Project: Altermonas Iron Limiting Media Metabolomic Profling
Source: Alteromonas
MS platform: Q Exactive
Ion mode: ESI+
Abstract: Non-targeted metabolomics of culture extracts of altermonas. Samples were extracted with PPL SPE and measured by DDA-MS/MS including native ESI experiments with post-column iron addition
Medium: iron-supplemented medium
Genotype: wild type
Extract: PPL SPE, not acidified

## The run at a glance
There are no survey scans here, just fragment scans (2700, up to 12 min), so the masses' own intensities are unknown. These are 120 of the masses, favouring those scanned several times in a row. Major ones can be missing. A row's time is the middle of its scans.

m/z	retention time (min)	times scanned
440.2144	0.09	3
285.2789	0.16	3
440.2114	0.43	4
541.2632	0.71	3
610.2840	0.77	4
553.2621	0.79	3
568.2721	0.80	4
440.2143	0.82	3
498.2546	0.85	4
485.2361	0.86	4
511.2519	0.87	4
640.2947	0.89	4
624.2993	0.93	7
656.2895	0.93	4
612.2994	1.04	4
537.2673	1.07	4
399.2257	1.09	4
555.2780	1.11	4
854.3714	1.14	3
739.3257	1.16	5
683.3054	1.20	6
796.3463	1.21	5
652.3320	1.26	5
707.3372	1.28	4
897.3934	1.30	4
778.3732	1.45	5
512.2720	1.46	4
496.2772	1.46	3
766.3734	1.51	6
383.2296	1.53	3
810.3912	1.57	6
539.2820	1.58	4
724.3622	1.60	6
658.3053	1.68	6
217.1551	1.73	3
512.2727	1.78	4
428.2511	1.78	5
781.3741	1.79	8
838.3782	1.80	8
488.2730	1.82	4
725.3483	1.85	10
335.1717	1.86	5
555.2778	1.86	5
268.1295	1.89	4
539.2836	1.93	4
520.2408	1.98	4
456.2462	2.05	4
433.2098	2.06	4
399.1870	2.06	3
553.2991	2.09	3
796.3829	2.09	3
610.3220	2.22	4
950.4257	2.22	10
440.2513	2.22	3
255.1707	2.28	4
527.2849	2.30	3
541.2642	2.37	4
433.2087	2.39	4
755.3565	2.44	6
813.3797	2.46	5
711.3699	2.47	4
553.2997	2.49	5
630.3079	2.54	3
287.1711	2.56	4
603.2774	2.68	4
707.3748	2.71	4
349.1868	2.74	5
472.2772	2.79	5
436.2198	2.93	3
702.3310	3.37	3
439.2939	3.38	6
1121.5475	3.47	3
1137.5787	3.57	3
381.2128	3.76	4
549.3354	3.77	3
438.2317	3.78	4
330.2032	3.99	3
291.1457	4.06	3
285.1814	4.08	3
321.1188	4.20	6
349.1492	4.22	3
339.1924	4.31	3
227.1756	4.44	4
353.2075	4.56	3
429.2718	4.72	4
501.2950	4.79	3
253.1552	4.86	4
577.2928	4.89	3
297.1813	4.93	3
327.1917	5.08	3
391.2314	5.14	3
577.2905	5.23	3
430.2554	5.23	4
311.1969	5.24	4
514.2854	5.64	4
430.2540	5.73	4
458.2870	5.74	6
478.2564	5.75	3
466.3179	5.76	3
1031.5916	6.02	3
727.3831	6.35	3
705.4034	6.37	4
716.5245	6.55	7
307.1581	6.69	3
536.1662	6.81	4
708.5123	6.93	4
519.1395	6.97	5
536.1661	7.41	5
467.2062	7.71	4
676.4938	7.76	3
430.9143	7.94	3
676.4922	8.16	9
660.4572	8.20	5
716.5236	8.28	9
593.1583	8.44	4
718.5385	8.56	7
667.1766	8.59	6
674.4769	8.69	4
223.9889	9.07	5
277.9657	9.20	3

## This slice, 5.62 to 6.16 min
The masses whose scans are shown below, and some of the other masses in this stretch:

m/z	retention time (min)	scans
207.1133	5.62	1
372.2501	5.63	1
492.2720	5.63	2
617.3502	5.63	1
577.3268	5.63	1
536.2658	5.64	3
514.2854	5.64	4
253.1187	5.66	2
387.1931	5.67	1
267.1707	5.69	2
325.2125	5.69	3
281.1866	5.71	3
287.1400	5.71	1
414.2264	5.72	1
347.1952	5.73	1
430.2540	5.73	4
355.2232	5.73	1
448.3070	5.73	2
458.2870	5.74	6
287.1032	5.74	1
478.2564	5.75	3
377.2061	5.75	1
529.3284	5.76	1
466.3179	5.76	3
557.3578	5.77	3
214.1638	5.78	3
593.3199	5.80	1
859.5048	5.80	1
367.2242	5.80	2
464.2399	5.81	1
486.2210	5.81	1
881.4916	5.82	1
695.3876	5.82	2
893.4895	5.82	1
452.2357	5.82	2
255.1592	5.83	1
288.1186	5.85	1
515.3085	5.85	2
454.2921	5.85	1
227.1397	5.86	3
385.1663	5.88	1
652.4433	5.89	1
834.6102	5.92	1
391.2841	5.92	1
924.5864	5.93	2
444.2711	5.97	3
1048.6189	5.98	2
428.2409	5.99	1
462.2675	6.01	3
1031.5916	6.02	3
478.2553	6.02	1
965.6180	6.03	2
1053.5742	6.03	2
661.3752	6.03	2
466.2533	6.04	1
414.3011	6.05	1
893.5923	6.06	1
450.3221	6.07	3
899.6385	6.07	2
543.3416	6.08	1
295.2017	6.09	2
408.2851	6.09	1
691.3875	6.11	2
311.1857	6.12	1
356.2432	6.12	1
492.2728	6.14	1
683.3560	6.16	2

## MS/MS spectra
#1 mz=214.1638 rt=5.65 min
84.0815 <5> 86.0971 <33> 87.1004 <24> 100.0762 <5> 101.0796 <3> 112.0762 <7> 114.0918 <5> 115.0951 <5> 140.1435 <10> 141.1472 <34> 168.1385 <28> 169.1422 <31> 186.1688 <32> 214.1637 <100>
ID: Mass differences fit CO to 186.1688, CH3NO to 169.1422. Fragments with one fitting formula: 140.1435 C9H18N+, 86.0971 C5H12N+, 84.0815 C5H10N+. Commonly read as 86.0971 (leucine or isoleucine immonium), though other structures fit.

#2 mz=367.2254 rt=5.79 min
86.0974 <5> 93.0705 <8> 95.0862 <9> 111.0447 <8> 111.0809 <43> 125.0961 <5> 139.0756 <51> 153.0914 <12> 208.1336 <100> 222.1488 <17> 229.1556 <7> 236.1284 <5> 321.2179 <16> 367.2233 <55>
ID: Ion C19H31N2O5+, likely [M+H]+ of C19H30N2O5; structure open. Likely class: Carboxylic acids and derivatives.
Peak assignments: 367.2233 = C19H31N2O5+ precursor; 321.2179 = C18H29N2O3+ loss of CH2O2; 236.1284 = C13H18NO3+ loss of C6H13NO2; 229.1556 = C11H21N2O3+ loss of C8H10O2; 222.1488 = C13H20NO2+ loss of C6H11NO3; 208.1336 = C12H18NO2+ loss of C7H13NO3; 153.0914 = C9H13O2+; 139.0756 = C8H11O2+; 125.0961 = C8H13O+; 111.0809 = C7H11O+; 111.0447 = C6H7O2+; 95.0862 = C7H11+; 93.0705 = C7H9+; 86.0974 = C5H12N+

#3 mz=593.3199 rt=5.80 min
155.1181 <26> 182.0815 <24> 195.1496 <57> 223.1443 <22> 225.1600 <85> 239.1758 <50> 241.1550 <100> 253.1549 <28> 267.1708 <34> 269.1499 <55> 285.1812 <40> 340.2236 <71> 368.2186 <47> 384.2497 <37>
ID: Not annotated.

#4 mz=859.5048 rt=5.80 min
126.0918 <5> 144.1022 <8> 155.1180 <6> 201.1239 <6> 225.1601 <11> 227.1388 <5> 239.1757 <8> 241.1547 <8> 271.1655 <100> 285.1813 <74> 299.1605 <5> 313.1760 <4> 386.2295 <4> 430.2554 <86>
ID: The ion at 430.2554 would be the monomer if this is a proton-bound dimer. Fragments with one fitting formula: 144.1022 C7H14NO2+, 126.0918 C7H12NO+.

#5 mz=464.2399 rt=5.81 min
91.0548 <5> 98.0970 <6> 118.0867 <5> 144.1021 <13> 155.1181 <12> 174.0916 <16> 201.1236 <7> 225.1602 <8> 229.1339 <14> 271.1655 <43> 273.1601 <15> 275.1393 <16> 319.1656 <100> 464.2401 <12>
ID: Ion C23H34N3O7+, likely [M+H]+ of C23H33N3O7; structure open.
Peak assignments: 464.2401 = C23H34N3O7+ precursor; 319.1656 = C17H23N2O4+ loss of C6H11NO3; 275.1393 = C15H19N2O3+ loss of C8H15NO4; 273.1601 = C16H21N2O2+ loss of C7H13NO5; 271.1655 = C13H23N2O4+ loss of C10H11NO3; 229.1339 = C14H17N2O+; 225.1602 = C12H21N2O2+; 201.1236 = C9H17N2O3+; 174.0916 = C11H12NO+; 155.1181 = C8H15N2O+; 144.1021 = C7H14NO2+; 118.0867 = C5H12NO2+; 98.0970 = C6H12N+; 91.0548 = C7H7+

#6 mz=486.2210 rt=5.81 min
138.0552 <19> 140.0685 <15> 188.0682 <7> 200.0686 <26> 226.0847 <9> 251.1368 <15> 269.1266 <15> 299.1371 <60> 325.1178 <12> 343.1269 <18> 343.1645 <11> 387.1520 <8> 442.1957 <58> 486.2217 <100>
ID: Appears at about the same time as scan 5, and together they fit one molecule, C23H33N3O7, as [M+H]+ there and [M+Na]+ here. That would make the ion C23H33N3NaO7+.
Peak assignments: 486.2217 = C23H33N3NaO7+ precursor; 387.1520 = C18H24N2NaO6+ loss of C5H9NO; 343.1269 = C16H20N2NaO5+ loss of C7H13NO2; 325.1178 = C16H18N2NaO4+ loss of C7H15NO3; 299.1371 = C15H20N2NaO3+ loss of C8H13NO4; 269.1266 = C14H18N2NaO2+; 251.1368 = C11H20N2NaO3+; 226.0847 = C12H13NNaO2+; 200.0686 = C10H11NNaO2+; 188.0682 = C9H11NNaO2+; 140.0685 = C5H11NNaO2+; 138.0552 = C7H8NO2+

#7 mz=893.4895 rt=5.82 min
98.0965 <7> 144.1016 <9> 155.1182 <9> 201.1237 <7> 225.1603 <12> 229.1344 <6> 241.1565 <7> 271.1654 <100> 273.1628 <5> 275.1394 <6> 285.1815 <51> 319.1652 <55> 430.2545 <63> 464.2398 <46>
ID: Fragments with one fitting formula: 155.1182 C8H15N2O+, 98.0965 C6H12N+.

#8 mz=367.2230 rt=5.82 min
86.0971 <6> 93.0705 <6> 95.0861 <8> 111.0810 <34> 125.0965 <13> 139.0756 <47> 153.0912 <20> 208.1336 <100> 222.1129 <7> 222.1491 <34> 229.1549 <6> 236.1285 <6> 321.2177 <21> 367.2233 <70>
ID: Ion C19H31N2O5+, likely [M+H]+ of C19H30N2O5; structure open. Likely class: Carboxylic acids and derivatives.
Peak assignments: 367.2233 = C19H31N2O5+ precursor; 321.2177 = C18H29N2O3+ loss of CH2O2; 236.1285 = C13H18NO3+ loss of C6H13NO2; 229.1549 = C11H21N2O3+ loss of C8H10O2; 222.1491 = C13H20NO2+ loss of C6H11NO3; 222.1129 = C12H16NO3+ loss of C7H15NO2; 208.1336 = C12H18NO2+ loss of C7H13NO3; 153.0912 = C9H13O2+; 139.0756 = C8H11O2+; 125.0965 = C8H13O+; 111.0810 = C7H11O+; 95.0861 = C7H11+; 93.0705 = C7H9+; 86.0971 = C5H12N+

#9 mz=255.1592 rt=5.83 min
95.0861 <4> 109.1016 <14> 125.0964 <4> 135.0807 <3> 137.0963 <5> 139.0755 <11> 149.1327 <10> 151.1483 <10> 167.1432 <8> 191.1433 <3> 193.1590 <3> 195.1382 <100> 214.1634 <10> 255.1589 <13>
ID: Ion formula C14H23O4+; adduct and structure open.
Peak assignments: 255.1589 = C14H23O4+ precursor; 195.1382 = C12H19O2+ loss of C2H4O2; 167.1432 = C11H19O+ loss of C3H4O3; 151.1483 = C11H19+ loss of C3H4O4; 149.1327 = C11H17+ loss of C3H6O4; 139.0755 = C8H11O2+ loss of C6H12O2; 137.0963 = C9H13O+ loss of C5H10O3; 109.1016 = C8H13+ loss of C6H10O4; 95.0861 = C7H11+ loss of C7H12O4

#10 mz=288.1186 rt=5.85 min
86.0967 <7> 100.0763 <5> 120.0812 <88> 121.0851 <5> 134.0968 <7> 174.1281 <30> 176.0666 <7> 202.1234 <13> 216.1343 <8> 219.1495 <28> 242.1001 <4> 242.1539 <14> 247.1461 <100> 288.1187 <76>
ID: Fragments with one fitting formula: 174.1281 C12H16N+, 134.0968 C9H12N+, 120.0812 C8H10N+, 100.0763 C5H10NO+, 86.0967 C5H12N+. Commonly read as 120.0812 (phenylalanine immonium), though other structures fit.

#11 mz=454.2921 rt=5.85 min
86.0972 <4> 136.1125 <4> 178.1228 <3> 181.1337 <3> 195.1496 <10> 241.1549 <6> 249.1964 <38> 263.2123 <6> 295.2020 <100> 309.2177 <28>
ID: Ion C23H40N3O6+, likely [M+H]+ of C23H39N3O6; structure open. Likely class: Carboxylic acids and derivatives.
Peak assignments: 309.2177 = C17H29N2O3+ loss of C6H11NO3; 295.2020 = C16H27N2O3+ loss of C7H13NO3; 263.2123 = C16H27N2O+ loss of C7H13NO5; 249.1964 = C15H25N2O+; 241.1549 = C12H21N2O3+; 195.1496 = C11H19N2O+; 136.1125 = C9H14N+

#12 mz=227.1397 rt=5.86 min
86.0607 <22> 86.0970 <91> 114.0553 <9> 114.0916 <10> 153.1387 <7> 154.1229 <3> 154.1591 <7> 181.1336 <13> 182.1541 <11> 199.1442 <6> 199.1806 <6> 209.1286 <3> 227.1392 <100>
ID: Ion formula C11H19N2O3+; adduct and structure open. Likely class: Carboxylic acids and derivatives.
Peak assignments: 227.1392 = C11H19N2O3+ precursor; 199.1442 = C10H19N2O2+ loss of CO; 181.1336 = C10H17N2O+ loss of CH2O2; 153.1387 = C9H17N2+ loss of C2H2O3; 114.0916 = C6H12NO+ loss of C5H7NO2; 114.0553 = C5H8NO2+ loss of C6H11NO; 86.0970 = C5H12N+ loss of C6H7NO3; 86.0607 = C4H8NO+ loss of C7H11NO2

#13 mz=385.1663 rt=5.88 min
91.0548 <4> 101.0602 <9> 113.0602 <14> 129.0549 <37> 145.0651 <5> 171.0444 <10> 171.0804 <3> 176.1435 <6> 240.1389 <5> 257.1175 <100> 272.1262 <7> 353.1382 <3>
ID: Formula candidates: C22H25O6+ 0.53. If C22H25O6+: peaks explained: 257.1175 C16H17O3+, 171.0444 C11H7O2+, 145.0651 C10H9O+, 129.0549 C6H9O3+, 113.0602 C6H9O2+, 101.0602 C5H9O2+.

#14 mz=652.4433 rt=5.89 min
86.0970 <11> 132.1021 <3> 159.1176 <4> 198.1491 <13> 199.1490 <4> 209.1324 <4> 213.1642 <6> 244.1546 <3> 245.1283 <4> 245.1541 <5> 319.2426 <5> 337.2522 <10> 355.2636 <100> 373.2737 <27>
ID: Formula candidates: C36H62NO9+ 0.76. If C36H62NO9+: fragments: 373.2737 C24H37O3+, 355.2636 C24H35O2+, 337.2522 C24H33O+, 319.2426 C24H31+, 245.1541 C16H21O2+, 213.1642 C16H21+, 209.1324 C16H17+, 198.1491 C11H20NO2+, 159.1176 C12H15+.

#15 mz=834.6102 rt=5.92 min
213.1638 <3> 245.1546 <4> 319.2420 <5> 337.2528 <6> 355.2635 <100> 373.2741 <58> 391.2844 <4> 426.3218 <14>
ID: Ion formula C48H84NO10+; adduct and structure open.
Peak assignments: 426.3218 = C24H44NO5+; 373.2741 = C24H37O3+; 355.2635 = C24H35O2+; 337.2528 = C24H33O+; 319.2420 = C24H31+

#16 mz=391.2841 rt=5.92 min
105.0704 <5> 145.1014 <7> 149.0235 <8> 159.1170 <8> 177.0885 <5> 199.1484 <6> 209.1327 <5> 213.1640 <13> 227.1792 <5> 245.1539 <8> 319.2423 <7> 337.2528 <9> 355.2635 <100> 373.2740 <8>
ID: Neutral formula C24H40O5 ([M+H-H2O]+); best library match cholic acid, SMILES CC(CCC(=O)O)C1CCC2C3C(O)CC4CC(O)CCC4(C)C3CC(O)C12C. Could also be 1,3,12-Trihydroxycholan-24-oic acid (CC(CCC(=O)O)C1CCC2C3CCC4CC(O)CC(O)C4(C)C3CC(O)C12C). Compound class: Steroids and steroid derivatives.
Peak assignments: 373.2740 = C24H37O3+ loss of H2O; 355.2635 = C24H35O2+ loss of 2 H2O; 337.2528 = C24H33O+ loss of 3 H2O; 319.2423 = C24H31+; 245.1539 = C16H21O2+ loss of C8H18O2; 227.1792 = C17H23+ loss of C7H16O4; 213.1640 = C16H21+ loss of C8H18O4; 209.1327 = C16H17+; 199.1484 = C15H19+ loss of C9H20O4; 159.1170 = C12H15+; 149.0235 = C8H5O3+; 145.1014 = C11H13+; 105.0704 = C8H9+

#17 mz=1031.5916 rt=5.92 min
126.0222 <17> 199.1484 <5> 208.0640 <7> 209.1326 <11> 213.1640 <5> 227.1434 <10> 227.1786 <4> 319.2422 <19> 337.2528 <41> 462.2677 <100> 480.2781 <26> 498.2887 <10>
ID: Ion formula C52H91N2O14S2+; adduct and structure open. Likely class: Steroids and steroid derivatives.
Peak assignments: 462.2677 = C26H40NO4S+; 227.1434 = C16H19O+; 213.1640 = C16H21+; 208.0640 = C7H14NO4S+; 199.1484 = C15H19+; 126.0222 = C2H8NO3S+

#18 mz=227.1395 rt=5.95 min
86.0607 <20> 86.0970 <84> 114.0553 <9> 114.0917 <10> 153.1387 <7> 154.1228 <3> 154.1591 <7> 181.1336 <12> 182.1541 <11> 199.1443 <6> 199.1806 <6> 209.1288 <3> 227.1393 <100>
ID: Ion C11H19N2O3+, likely [M+H]+ of C11H18N2O3; structure open. Likely class: Carboxylic acids and derivatives.
Possible structures for C11H18N2O3 [M+H]+ (probability): cyclo(L-Leu-L-4-Hyp), CC(C)CC1NC(=O)C2CC(O)CN2C1=O: 0.15; CC(C)CC1NC(=O)C2C(O)CCN2C1=O: 0.11; CCC(C)C1NC(=O)C2CC(O)CN2C1=O: 0.06; CCC(C)C1NC(=O)C2C(O)CCN2C1=O: 0.04; CC(C)CC1N=C(O)C2CCC(O)N2C1=O: 0.03; other: 0.61
Peak assignments: 227.1393 = C11H19N2O3+ precursor; 199.1443 = C10H19N2O2+ loss of CO; 181.1336 = C10H17N2O+ loss of CH2O2; 153.1387 = C9H17N2+ loss of C2H2O3; 114.0917 = C6H12NO+ loss of C5H7NO2; 114.0553 = C5H8NO2+ loss of C6H11NO; 86.0970 = C5H12N+ loss of C6H7NO3; 86.0607 = C4H8NO+ loss of C7H11NO2

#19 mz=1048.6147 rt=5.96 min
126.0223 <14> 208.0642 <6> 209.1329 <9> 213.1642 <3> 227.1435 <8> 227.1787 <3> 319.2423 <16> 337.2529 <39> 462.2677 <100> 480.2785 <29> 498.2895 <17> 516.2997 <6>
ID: Ion formula probably C52H94N3O14S2+. This ion alone may not settle the call.
Peak assignments: 227.1435 = C16H19O+; 208.0642 = C7H14NO4S+; 126.0223 = C2H8NO3S+

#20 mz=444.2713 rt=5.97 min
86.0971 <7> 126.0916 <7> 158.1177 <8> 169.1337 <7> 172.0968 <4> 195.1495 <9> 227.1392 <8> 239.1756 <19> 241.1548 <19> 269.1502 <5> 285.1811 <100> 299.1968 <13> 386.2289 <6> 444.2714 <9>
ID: Ion C21H38N3O7+, likely [M+H]+ of C21H37N3O7; structure open. Likely class: Carboxylic acids and derivatives.
Peak assignments: 444.2714 = C21H38N3O7+ precursor; 386.2289 = C18H32N3O6+ loss of C3H6O; 299.1968 = C15H27N2O4+ loss of C6H11NO3; 285.1811 = C14H25N2O4+ loss of C7H13NO3; 269.1502 = C13H21N2O4+ loss of C8H17NO3; 241.1548 = C12H21N2O3+; 239.1756 = C13H23N2O2+; 227.1392 = C11H19N2O3+; 195.1495 = C11H19N2O+; 172.0968 = C8H14NO3+; 169.1337 = C9H17N2O+; 158.1177 = C8H16NO2+; 126.0916 = C7H12NO+; 86.0971 = C5H12N+

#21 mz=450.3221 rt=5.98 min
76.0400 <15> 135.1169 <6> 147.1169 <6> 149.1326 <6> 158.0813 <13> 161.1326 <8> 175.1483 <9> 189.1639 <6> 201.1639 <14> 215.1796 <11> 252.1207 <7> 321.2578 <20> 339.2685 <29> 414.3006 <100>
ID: Neutral formula C26H43NO5 ([M+H]+); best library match Glycoursodeoxycholic acid, SMILES CC(CCC(=O)NCC(=O)O)C1CCC2C3C(O)CC4CC(O)CCC4(C)C3CCC12C. Ambiguous: glycodeoxycholic acid (CC(CCC(=O)NCC(=O)O)C1CCC2C3CCC4CC(O)CCC4(C)C3CC(O)C12C) fits too. Class: Lipids and lipid-like molecules > Steroids and steroid derivatives.
Peak assignments: 414.3006 = C26H40NO3+ loss of 2 H2O; 339.2685 = C24H35O+; 321.2578 = C24H33+; 215.1796 = C16H23+; 201.1639 = C15H21+; 189.1639 = C14H21+; 175.1483 = C13H19+; 161.1326 = C12H17+; 158.0813 = C7H12NO3+; 149.1326 = C11H17+; 147.1169 = C11H15+; 135.1169 = C10H15+; 76.0400 = C2H6NO2+

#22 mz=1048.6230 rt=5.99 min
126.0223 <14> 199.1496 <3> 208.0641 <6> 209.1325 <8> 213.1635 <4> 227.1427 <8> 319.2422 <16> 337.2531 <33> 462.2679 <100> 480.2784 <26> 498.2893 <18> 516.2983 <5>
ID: Ion formula probably C52H94N3O14S2+. This ion alone may not settle the call.
Peak assignments: 227.1427 = C16H19O+; 213.1635 = C16H21+; 208.0641 = C7H14NO4S+; 126.0223 = C2H8NO3S+

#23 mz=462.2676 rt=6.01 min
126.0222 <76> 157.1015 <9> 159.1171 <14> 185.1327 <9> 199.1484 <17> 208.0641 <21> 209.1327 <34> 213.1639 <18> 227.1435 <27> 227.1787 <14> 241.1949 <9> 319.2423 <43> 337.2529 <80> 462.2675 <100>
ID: Ion formula probably C26H40NO4S+.
Peak assignments: 462.2675 = C26H40NO4S+ precursor; 337.2529 = C24H33O+ loss of C2H7NO3S; 319.2423 = C24H31+; 241.1949 = C18H25+; 227.1787 = C17H23+; 227.1435 = C16H19O+; 213.1639 = C16H21+; 209.1327 = C16H17+; 208.0641 = C7H14NO4S+; 199.1484 = C15H19+; 185.1327 = C14H17+; 159.1171 = C12H15+; 157.1015 = C12H13+; 126.0222 = C2H8NO3S+

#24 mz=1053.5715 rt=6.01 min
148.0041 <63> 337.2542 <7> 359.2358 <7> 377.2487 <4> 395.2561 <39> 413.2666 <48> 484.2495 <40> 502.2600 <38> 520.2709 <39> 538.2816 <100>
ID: Ion formula C52H90N2NaO14S2+; adduct and structure open. Likely class: Steroids and steroid derivatives.

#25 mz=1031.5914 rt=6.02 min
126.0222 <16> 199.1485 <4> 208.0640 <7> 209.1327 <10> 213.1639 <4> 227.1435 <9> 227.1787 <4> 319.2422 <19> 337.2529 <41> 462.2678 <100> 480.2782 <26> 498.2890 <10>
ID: Ion formula C52H91N2O14S2+; adduct and structure open. Likely class: Steroids and steroid derivatives.
Peak assignments: 462.2678 = C26H40NO4S+; 227.1435 = C16H19O+; 213.1639 = C16H21+; 208.0640 = C7H14NO4S+; 199.1485 = C15H19+; 126.0222 = C2H8NO3S+

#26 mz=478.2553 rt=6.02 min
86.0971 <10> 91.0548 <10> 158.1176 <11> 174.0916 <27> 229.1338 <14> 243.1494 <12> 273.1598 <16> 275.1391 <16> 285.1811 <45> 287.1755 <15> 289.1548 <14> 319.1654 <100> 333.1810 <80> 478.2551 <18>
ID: Ion C24H36N3O7+, likely [M+H]+ of C24H35N3O7; structure open. Likely class: Carboxylic acids and derivatives.
Peak assignments: 478.2551 = C24H36N3O7+ precursor; 333.1810 = C18H25N2O4+ loss of C6H11NO3; 319.1654 = C17H23N2O4+ loss of C7H13NO3; 289.1548 = C16H21N2O3+ loss of C8H15NO4; 287.1755 = C17H23N2O2+ loss of C7H13NO5; 285.1811 = C14H25N2O4+ loss of C10H11NO3; 275.1391 = C15H19N2O3+; 273.1598 = C16H21N2O2+; 243.1494 = C15H19N2O+; 229.1338 = C14H17N2O+; 174.0916 = C11H12NO+; 158.1176 = C8H16NO2+; 91.0548 = C7H7+; 86.0971 = C5H12N+

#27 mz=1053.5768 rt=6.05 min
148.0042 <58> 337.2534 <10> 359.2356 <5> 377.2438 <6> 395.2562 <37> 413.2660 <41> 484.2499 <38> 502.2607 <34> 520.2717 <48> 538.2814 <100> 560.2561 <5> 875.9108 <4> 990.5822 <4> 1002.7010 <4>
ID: Ion formula C52H90N2NaO14S2+; adduct and structure open. Likely class: Steroids and steroid derivatives.

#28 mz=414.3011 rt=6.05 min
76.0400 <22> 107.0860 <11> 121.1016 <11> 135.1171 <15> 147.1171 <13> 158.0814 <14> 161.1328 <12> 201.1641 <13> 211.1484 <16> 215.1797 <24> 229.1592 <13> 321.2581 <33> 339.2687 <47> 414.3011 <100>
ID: Appears at about the same time as scan 21, and together they fit one molecule, C26H43NO5, as [M+H]+ there and [M+H-2H2O]+ here. The ion is then C26H40NO3+.
Peak assignments: 414.3011 = C26H40NO3+ precursor; 339.2687 = C24H35O+ loss of C2H5NO2; 321.2581 = C24H33+ loss of C2H7NO3; 229.1592 = C16H21O+ loss of C10H19NO2; 215.1797 = C16H23+ loss of C10H17NO3; 211.1484 = C16H19+; 201.1641 = C15H21+; 161.1328 = C12H17+; 158.0814 = C7H12NO3+; 147.1171 = C11H15+; 135.1171 = C10H15+; 121.1016 = C9H13+; 107.0860 = C8H11+; 76.0400 = C2H6NO2+

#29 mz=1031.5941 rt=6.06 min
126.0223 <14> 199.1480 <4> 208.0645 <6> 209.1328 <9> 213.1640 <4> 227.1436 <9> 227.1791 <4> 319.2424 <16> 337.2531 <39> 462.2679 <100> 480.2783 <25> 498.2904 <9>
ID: Ion formula C52H91N2O14S2+; adduct and structure open. Likely class: Steroids and steroid derivatives.
Peak assignments: 462.2679 = C26H40NO4S+; 227.1436 = C16H19O+; 213.1640 = C16H21+; 208.0645 = C7H14NO4S+; 199.1480 = C15H19+; 126.0223 = C2H8NO3S+

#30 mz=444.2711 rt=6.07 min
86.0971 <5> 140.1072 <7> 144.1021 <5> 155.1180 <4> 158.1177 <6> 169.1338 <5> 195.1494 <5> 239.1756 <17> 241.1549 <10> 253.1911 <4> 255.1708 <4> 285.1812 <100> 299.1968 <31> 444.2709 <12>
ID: Ion C21H38N3O7+, likely [M+H]+ of C21H37N3O7; structure open. Likely class: Carboxylic acids and derivatives.
Peak assignments: 444.2709 = C21H38N3O7+ precursor; 299.1968 = C15H27N2O4+ loss of C6H11NO3; 285.1812 = C14H25N2O4+ loss of C7H13NO3; 253.1911 = C14H25N2O2+ loss of C7H13NO5; 241.1549 = C12H21N2O3+; 239.1756 = C13H23N2O2+; 195.1494 = C11H19N2O+; 169.1338 = C9H17N2O+; 158.1177 = C8H16NO2+; 144.1021 = C7H14NO2+; 140.1072 = C8H14NO+; 86.0971 = C5H12N+

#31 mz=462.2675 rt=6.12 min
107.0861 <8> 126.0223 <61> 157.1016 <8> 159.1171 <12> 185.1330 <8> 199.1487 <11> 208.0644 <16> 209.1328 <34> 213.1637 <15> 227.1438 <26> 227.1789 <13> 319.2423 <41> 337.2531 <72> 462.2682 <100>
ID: Ion formula probably C26H40NO4S+.
Peak assignments: 462.2682 = C26H40NO4S+ precursor; 337.2531 = C24H33O+ loss of C2H7NO3S; 319.2423 = C24H31+; 227.1789 = C17H23+; 227.1438 = C16H19O+; 213.1637 = C16H21+; 209.1328 = C16H17+; 208.0644 = C7H14NO4S+; 199.1487 = C15H19+; 185.1330 = C14H17+; 159.1171 = C12H15+; 157.1016 = C12H13+; 126.0223 = C2H8NO3S+; 107.0861 = C8H11+

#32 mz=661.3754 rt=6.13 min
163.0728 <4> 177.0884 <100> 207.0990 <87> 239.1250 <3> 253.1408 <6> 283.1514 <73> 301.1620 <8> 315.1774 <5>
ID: Formula candidates: C31H58NaO13+ 0.23.

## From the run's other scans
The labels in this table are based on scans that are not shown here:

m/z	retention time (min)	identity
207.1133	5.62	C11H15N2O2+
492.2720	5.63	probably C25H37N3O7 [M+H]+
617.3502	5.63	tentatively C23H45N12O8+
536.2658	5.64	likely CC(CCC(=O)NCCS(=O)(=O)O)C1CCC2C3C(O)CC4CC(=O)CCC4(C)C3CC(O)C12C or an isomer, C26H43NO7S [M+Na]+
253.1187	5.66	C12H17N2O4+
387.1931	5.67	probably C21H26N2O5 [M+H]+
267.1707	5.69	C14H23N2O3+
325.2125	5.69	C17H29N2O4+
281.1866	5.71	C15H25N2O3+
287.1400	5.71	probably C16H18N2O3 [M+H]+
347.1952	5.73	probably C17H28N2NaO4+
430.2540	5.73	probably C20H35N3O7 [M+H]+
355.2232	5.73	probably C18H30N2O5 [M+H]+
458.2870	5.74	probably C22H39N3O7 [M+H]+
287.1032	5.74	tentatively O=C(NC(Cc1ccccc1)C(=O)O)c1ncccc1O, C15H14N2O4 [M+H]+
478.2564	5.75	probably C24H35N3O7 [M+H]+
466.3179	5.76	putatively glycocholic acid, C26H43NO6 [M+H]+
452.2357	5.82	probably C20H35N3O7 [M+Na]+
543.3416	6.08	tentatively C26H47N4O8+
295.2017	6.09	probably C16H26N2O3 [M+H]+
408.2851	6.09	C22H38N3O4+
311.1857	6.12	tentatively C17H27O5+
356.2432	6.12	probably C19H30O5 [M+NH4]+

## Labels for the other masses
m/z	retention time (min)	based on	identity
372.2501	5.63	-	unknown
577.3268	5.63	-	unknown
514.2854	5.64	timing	probably [M+H]+ of the molecule that gives 536.2658 (C26H43NO7S)
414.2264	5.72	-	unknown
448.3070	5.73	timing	probably [M+H-H2O]+ of the molecule that gives 466.3179 (putatively glycocholic acid)
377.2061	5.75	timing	probably [M+Na]+ of the molecule that gives 355.2232 (C18H30N2O5)
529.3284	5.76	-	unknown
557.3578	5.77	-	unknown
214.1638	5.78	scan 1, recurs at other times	unknown (perhaps background, or a peak's tail)
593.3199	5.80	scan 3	unknown
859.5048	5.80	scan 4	unknown
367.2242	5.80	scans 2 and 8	probably C19H30N2O5 [M+H]+
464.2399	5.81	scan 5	probably C23H33N3O7 [M+H]+
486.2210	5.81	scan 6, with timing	probably [M+Na]+ of the molecule that gives 464.2399 (C23H33N3O7)
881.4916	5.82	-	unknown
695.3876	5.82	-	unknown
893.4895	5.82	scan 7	unknown
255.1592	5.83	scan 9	C14H23O4+
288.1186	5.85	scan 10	unknown
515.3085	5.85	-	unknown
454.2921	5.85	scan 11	probably C23H39N3O6 [M+H]+
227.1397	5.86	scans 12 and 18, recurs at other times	probably C11H18N2O3 [M+H]+ (perhaps background, or a peak's tail)
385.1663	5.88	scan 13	unknown
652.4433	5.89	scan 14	unknown
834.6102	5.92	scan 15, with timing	probably [2M+NH4]+ of the molecule that gives 391.2841 (putatively cholic acid or an isomer)
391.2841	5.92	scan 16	putatively cholic acid or an isomer, C24H40O5 [M+H-H2O]+
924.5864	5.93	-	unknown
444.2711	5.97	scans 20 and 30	probably C21H37N3O7 [M+H]+
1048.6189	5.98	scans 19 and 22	tentatively C52H94N3O14S2+
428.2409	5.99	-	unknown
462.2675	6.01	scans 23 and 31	tentatively C26H40NO4S+
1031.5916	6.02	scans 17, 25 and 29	C52H91N2O14S2+
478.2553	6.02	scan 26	probably C24H35N3O7 [M+H]+
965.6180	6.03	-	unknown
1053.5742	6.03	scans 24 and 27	C52H90N2NaO14S2+
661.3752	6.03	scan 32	unknown
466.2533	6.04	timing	probably [M+Na]+ of the molecule that gives 444.2711 (C21H37N3O7)
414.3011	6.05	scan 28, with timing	probably [M+H-2H2O]+ of the molecule that gives 450.3221 (putatively Glycoursodeoxycholic acid or an isomer)
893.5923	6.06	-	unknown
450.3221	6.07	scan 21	putatively Glycoursodeoxycholic acid or an isomer, C26H43NO5 [M+H]+
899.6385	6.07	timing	probably [2M+H]+ of the molecule that gives 450.3221 (putatively Glycoursodeoxycholic acid or an isomer)
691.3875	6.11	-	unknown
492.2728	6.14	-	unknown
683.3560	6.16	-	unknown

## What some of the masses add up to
- At 5.64 min, 2 masses probably come from one molecule, likely CC(CCC(=O)NCCS(=O)(=O)O)C1CCC2C3C(O)CC4CC(=O)CCC4(C)C3CC(O)C12C or an isomer (C26H43NO7S): 536.2658 [M+Na]+ and 514.2854 [M+H]+.
- At 5.73 min, 2 masses probably come from one molecule, C18H30N2O5: 355.2232 [M+H]+ and 377.2061 [M+Na]+.
- At 5.76 min, 2 masses probably come from one molecule, putatively glycocholic acid (C26H43NO6): 466.3179 [M+H]+ and 448.3070 [M+H-H2O]+.
- At 5.81 min, 2 masses probably come from one molecule, C23H33N3O7: 464.2399 [M+H]+ and 486.2210 [M+Na]+.
- At 5.92 min, 2 masses probably come from one molecule, putatively cholic acid or an isomer (C24H40O5): 391.2841 [M+H-H2O]+ and 834.6102 [2M+NH4]+.
- At 5.97 min, 2 masses probably come from one molecule, C21H37N3O7: 444.2711 [M+H]+ and 466.2533 [M+Na]+.
- At 6.07 min, 3 masses probably come from one molecule, putatively Glycoursodeoxycholic acid or an isomer (C26H43NO5): 450.3221 [M+H]+, 414.3011 [M+H-2H2O]+ and 899.6385 [2M+H]+.